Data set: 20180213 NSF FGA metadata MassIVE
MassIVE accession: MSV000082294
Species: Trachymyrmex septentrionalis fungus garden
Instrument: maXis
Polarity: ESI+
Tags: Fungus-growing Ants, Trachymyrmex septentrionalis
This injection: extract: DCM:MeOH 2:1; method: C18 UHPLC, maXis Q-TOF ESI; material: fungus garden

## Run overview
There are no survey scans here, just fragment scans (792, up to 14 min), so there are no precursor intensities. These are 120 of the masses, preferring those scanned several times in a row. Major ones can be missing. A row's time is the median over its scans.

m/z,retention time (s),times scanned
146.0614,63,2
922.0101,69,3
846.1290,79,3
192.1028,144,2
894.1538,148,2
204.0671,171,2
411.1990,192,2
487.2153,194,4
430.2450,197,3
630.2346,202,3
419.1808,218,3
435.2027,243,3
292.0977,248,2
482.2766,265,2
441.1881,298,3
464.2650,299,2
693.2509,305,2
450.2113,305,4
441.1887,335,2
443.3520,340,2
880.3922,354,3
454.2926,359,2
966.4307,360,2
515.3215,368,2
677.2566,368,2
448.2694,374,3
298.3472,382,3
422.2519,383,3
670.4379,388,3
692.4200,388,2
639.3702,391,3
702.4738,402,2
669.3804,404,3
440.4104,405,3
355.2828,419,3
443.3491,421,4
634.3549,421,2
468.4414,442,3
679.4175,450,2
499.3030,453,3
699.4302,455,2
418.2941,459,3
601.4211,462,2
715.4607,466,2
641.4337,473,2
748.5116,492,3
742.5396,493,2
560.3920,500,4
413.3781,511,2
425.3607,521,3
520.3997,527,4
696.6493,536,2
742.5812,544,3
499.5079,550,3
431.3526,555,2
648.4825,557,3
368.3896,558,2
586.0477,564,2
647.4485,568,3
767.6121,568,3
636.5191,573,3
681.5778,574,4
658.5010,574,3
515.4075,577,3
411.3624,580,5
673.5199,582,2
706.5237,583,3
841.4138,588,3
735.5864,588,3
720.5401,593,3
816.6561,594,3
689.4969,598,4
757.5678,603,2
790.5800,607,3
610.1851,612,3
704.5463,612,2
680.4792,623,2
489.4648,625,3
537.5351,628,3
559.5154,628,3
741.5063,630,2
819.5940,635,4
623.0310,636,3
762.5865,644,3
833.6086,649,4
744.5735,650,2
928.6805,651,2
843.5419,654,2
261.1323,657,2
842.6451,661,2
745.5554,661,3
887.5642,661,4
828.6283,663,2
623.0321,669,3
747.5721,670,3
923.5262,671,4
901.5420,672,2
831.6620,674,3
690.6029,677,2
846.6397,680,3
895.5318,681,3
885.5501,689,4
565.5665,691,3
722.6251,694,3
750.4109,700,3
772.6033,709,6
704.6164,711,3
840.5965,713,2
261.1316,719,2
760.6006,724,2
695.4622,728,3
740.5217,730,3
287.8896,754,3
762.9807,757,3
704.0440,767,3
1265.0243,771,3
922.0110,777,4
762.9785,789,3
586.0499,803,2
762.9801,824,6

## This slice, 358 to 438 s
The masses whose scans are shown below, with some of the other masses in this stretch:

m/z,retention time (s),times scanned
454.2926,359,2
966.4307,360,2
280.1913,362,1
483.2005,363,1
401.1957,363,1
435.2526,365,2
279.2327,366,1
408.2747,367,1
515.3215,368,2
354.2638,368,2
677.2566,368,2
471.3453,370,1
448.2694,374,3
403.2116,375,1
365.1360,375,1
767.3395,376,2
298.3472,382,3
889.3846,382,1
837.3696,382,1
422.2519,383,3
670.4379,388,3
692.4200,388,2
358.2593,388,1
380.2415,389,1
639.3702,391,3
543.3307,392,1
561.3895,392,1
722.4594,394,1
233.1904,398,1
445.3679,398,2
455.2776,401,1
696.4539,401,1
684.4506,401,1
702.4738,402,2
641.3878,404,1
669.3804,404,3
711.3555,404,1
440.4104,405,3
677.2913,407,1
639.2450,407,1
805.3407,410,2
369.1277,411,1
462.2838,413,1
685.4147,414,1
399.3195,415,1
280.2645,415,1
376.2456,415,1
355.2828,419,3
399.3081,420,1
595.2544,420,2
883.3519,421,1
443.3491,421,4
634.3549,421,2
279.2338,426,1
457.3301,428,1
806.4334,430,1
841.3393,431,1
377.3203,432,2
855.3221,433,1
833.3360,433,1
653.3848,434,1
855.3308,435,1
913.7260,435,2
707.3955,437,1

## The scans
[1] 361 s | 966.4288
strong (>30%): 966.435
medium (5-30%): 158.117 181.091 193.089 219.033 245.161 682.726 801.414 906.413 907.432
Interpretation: Precursor loses C2H4O2 to 906.413.

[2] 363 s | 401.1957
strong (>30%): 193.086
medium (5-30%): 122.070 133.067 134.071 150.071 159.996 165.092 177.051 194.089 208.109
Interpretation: The ion is C23H29O6+.
Peak formulas, by exact mass:
- 193.086 = C11H13O3+

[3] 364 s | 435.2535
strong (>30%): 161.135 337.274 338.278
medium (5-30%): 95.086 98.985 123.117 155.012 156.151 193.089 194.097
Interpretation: Fragments with one fitting formula: 123.117 C9H15+, 95.086 C7H11+.

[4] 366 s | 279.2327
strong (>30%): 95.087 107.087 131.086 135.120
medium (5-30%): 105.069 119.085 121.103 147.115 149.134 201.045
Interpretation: Best ion formula, uncertain: C18H31O2+. Much of the strong signal is not assigned to this ion.

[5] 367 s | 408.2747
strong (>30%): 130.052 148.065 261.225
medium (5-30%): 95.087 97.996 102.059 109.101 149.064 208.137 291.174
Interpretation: Likely formula C23H37NO5 ([M+H]+, ion C23H38NO5+). Much of the strong signal is not assigned to this ion.

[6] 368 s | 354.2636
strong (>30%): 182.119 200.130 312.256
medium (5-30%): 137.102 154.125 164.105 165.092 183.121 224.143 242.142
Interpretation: The ion is C20H36NO4+. This scan alone may not settle the call.

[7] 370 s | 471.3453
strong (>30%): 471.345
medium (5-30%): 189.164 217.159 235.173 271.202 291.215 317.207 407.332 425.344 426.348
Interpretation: The ion is C30H47O4+.

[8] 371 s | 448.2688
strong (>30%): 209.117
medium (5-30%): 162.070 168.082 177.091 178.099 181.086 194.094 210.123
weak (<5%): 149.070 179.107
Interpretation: Best ion formula, uncertain: C25H38NO6+.
Peak formulas, by exact mass:
- 209.117 = C12H17O3+
- 194.094 = C14H12N+
- 181.086 = C10H13O3+
- 179.107 = C11H15O2+
- 177.091 = C11H13O2+

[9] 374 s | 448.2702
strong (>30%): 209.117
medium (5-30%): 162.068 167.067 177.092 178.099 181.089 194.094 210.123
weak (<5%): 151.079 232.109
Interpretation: Best ion formula, uncertain: C25H38NO6+.
Peak formulas, by exact mass:
- 209.117 = C12H17O3+

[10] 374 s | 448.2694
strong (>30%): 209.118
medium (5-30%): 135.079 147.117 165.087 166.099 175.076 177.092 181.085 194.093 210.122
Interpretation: Best ion formula, uncertain: C25H38NO6+.
Peak formulas, by exact mass:
- 209.118 = C12H17O3+
- 181.085 = C10H13O3+
- 175.076 = C11H11O2+
- 147.117 = C11H15+

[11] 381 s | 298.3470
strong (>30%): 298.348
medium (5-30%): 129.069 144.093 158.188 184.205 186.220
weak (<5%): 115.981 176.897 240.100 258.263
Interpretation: Best ion formula, uncertain: C20H44N+.

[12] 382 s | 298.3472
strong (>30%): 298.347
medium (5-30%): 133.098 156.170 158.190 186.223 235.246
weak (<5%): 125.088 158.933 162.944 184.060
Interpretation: Best ion formula, uncertain: C20H44N+.

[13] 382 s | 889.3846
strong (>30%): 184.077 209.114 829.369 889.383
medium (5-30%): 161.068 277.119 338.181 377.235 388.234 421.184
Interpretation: No confident match or formula.

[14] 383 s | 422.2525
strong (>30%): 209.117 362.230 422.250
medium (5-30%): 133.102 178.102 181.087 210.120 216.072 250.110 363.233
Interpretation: Precursor loses C2H4O2 to 362.230.

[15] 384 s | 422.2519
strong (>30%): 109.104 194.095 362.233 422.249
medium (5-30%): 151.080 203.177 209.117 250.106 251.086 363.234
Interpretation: Precursor loses C2H4O2 to 362.233.

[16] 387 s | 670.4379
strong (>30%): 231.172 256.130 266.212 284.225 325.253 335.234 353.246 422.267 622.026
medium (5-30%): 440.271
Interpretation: Tentatively Stephensiolide I, CCCCCCCCCCCC(=O)NC1C(=O)NC(CO)C(=O)NC(CO)C(=O)NC(C(C)C)C(=O)NC(C(C)CC)C(=O)OC1C or a related isomer (C33H59N5O9, [M+H]+). Class: Peptidomimetics.
Peak formulas, by exact mass:
- 422.267 = C22H36N3O5+
- 353.246 = C24H33O2+
- 325.253 = C23H33O+
- 266.212 = C16H28NO2+
Structure candidates for C33H59N5O9 [M+H]+, most likely first:
- Stephensiolide I, CCCCCCCCCCCC(=O)NC1C(=O)NC(CO)C(=O)NC(CO)C(=O)NC(C(C)C)C(=O)NC(C(C)CC)C(=O)OC1C, p=0.27
- something else, p=0.73

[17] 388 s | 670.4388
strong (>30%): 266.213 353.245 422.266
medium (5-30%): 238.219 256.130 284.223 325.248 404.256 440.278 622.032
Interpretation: Tentatively Stephensiolide I, CCCCCCCCCCCC(=O)NC1C(=O)NC(CO)C(=O)NC(CO)C(=O)NC(C(C)C)C(=O)NC(C(C)CC)C(=O)OC1C or a related isomer (C33H59N5O9, [M+H]+). Class: Peptidomimetics.
Peak formulas, by exact mass:
- 440.278 = C22H38N3O6+
- 422.266 = C22H36N3O5+
- 404.256 = C22H34N3O4+
- 325.248 = C18H33N2O3+
- 284.223 = C16H30NO3+
- 266.213 = C16H28NO2+
- 256.130 = C11H18N3O4+
Structure candidates for C33H59N5O9 [M+H]+, most likely first:
- Stephensiolide I, CCCCCCCCCCCC(=O)NC1C(=O)NC(CO)C(=O)NC(CO)C(=O)NC(C(C)C)C(=O)NC(C(C)CC)C(=O)OC1C, p=0.27
- something else, p=0.73

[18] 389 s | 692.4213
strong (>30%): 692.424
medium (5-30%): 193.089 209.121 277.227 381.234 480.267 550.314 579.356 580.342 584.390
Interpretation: Comes out with scan 16, and together they fit one molecule, C33H59N5O9, as [M+H]+ there and [M+Na]+ here. So this ion is probably C33H59N5NaO9+.
Peak formulas, by exact mass:
- 277.227 = C17H29N2O+
Structure candidates for C33H59N5O9 [M+Na]+, most likely first:
- Stephensiolide I, CCCCCCCCCCCC(=O)NC1C(=O)NC(CO)C(=O)NC(CO)C(=O)NC(C(C)C)C(=O)NC(C(C)CC)C(=O)OC1C, p=0.34
- something else, p=0.66

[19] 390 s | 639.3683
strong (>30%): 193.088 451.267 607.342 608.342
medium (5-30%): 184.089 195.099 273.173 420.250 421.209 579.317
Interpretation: Precursor loses CH4O to 607.342.

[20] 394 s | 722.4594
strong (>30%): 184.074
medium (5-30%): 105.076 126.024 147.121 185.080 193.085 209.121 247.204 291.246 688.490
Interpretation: Best ion formula, uncertain: C36H69NO11P+.
Peak formulas, by exact mass:
- 247.204 = C17H27O+
- 193.085 = C11H13O3+

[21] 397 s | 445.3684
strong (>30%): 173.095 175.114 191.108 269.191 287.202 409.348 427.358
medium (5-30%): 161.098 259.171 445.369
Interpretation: Best ion formula, uncertain: C29H49O3+. This scan alone may not settle the call.

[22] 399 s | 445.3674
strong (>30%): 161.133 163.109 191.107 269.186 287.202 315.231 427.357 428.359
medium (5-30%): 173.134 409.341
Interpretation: Best ion formula, uncertain: C29H49O3+. Much of the strong signal is not assigned to this ion.

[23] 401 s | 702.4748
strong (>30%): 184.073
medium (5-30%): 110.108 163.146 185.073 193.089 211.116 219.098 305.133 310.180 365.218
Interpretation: Best ion formula, uncertain: C37H69NO9P+.
Peak formulas, by exact mass:
- 310.180 = C20H24NO2+
- 211.116 = C8H19O6+
- 184.073 = C5H15NO4P+

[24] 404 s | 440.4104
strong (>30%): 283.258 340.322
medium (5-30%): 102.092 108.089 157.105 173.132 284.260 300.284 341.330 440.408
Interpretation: Likely formula C27H53NO3 ([M+H]+, ion C27H54NO3+). This scan alone may not settle the call.
Peak formulas, by exact mass:
- 440.408 = C27H54NO3+ (precursor)
- 340.322 = C21H42NO2+
- 173.132 = C13H17+
- 102.092 = C5H12NO+
Structure candidates for C27H53NO3 [M+H]+, most likely first:
- CCCCCCCCCCCCCCCC(=O)OCCN1C(C)(C)CC(O)CC1(C)C (in silico), p=0.18
- something else, p=0.82

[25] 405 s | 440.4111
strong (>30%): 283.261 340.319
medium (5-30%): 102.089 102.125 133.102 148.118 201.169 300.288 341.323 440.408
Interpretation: Likely formula C27H53NO3 ([M+H]+, ion C27H54NO3+). This scan alone may not settle the call.
Peak formulas, by exact mass:
- 440.408 = C27H54NO3+ (precursor)
- 340.319 = C21H42NO2+
- 300.288 = C18H38NO2+
- 283.261 = C18H35O2+
Structure candidates for C27H53NO3 [M+H]+, most likely first:
- CCCCCCCCCCCCCCCC(=O)OCCN1C(C)(C)CC(O)CC1(C)C (in silico), p=0.16
- something else, p=0.84

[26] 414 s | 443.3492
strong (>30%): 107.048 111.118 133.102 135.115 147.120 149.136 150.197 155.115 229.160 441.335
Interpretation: Best ion formula, uncertain: C29H47O3+. This scan alone may not settle the call. Much of the strong signal is not assigned to this ion.

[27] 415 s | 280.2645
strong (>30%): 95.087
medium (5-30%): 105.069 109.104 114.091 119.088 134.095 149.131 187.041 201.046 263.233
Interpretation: Best ion formula, uncertain: C18H34NO+.
Peak formulas, by exact mass:
- 149.131 = C11H17+
- 134.095 = C9H12N+
- 114.091 = C6H12NO+
- 105.069 = C8H9+
- 95.087 = C7H11+

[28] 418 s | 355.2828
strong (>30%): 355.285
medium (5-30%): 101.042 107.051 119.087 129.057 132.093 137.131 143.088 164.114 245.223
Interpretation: Tentatively the lipid MG 18:2 (C21H38O4, [M+H]+).

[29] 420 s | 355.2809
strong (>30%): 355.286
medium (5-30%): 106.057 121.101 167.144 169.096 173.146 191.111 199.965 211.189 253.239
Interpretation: Best ion formula, uncertain: C21H39O4+. This scan alone may not settle the call.

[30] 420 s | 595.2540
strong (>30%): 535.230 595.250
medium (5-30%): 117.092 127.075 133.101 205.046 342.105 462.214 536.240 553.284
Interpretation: Precursor loses C2H4O2 to 535.230. Fragments with one fitting formula: 133.101 C10H13+, 117.092 C6H13O2+.

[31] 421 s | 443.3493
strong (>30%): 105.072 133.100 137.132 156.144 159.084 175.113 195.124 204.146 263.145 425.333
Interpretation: Best ion formula, uncertain: C29H47O3+.

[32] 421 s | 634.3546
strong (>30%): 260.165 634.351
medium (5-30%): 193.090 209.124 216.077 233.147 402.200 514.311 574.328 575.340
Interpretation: Best ion formula, uncertain: C30H48N7O8+. This spectrum alone may not be enough to confirm it.
Peak formulas, by exact mass:
- 634.351 = C30H48N7O8+ (precursor)
- 260.165 = C16H22NO2+
- 216.077 = C11H10N3O2+
- 209.124 = C6H17N4O4+

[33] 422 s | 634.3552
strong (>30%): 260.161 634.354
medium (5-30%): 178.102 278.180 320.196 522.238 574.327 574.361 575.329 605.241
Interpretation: Best ion formula, uncertain: C30H48N7O8+. This spectrum alone may not be enough to confirm it.
Peak formulas, by exact mass:
- 574.327 = C29H44N5O7+
- 320.196 = C17H26N3O3+
- 278.180 = C10H24N5O4+

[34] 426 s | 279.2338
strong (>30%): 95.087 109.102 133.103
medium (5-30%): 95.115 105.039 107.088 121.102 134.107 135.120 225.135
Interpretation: Fragments with one fitting formula: 121.102 C9H13+, 109.102 C8H13+.

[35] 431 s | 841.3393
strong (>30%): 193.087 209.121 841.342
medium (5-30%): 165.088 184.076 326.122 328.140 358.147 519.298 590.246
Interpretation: No annotation.

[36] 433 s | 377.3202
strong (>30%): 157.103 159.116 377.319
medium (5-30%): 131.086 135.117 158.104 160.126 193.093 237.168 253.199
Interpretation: Best ion formula, uncertain: C28H41+. This scan alone may not settle the call.

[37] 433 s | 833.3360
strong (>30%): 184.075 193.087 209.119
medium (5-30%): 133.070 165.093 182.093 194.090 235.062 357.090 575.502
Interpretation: No confident match or formula.

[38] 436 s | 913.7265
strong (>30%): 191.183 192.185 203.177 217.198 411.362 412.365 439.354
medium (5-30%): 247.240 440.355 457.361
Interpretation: The ion is C60H97O6+. This scan alone may not settle the call. Much of the strong signal is not assigned to this ion.

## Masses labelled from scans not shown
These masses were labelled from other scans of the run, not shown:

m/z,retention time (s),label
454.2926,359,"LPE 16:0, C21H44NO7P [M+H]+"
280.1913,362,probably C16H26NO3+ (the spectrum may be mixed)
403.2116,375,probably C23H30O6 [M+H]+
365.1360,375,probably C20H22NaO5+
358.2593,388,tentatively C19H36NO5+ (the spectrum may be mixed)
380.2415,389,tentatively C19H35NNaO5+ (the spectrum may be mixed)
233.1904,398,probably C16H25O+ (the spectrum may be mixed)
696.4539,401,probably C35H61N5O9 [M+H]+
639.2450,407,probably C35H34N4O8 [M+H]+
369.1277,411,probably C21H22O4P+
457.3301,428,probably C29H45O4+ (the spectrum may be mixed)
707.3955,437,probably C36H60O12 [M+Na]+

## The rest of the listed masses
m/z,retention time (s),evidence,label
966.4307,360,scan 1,unknown
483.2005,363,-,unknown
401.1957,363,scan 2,C23H29O6+
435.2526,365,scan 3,unknown
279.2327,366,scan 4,tentatively C18H31O2+ (the spectrum may be mixed)
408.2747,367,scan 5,probably C23H37NO5 [M+H]+ (the spectrum may be mixed)
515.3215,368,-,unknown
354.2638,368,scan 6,probably C20H36NO4+
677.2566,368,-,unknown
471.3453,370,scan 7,probably C30H47O4+
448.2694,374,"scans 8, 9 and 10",tentatively C25H38NO6+
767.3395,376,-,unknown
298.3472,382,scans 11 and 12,tentatively C20H44N+
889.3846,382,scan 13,unknown
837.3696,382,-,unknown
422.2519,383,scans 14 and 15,unknown
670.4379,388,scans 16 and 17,"tentatively Stephensiolide I or an isomer, C33H59N5O9 [M+H]+"
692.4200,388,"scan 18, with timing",probably [M+Na]+ of the molecule that gives 670.4379 (tentatively Stephensiolide I or an isomer)
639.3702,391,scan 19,unknown
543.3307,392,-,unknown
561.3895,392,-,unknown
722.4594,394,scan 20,tentatively C36H69NO11P+
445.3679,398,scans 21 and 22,tentatively C29H49O3+
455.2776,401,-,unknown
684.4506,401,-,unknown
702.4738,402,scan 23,tentatively C37H69NO9P+
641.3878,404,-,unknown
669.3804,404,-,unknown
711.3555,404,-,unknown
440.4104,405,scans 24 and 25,probably C27H53NO3 [M+H]+
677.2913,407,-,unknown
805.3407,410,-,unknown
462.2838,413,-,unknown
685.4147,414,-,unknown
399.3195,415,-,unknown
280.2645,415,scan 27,tentatively C18H34NO+
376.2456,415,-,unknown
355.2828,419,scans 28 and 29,"tentatively MG 18:2, C21H38O4 [M+H]+"
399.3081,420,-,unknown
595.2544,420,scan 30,unknown
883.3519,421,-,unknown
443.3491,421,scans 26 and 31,tentatively C29H47O3+ (the spectrum may be mixed)
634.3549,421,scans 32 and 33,tentatively C30H48N7O8+
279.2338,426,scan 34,unknown
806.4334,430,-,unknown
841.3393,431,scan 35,unknown
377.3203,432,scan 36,tentatively C28H41+
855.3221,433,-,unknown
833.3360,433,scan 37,unknown
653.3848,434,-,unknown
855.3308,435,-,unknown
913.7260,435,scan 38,probably C60H97O6+ (the spectrum may be mixed)

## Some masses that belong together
- At 388 s, 2 masses probably come from one molecule, tentatively Stephensiolide I or an isomer (C33H59N5O9): 670.4379 [M+H]+ and 692.4200 [M+Na]+.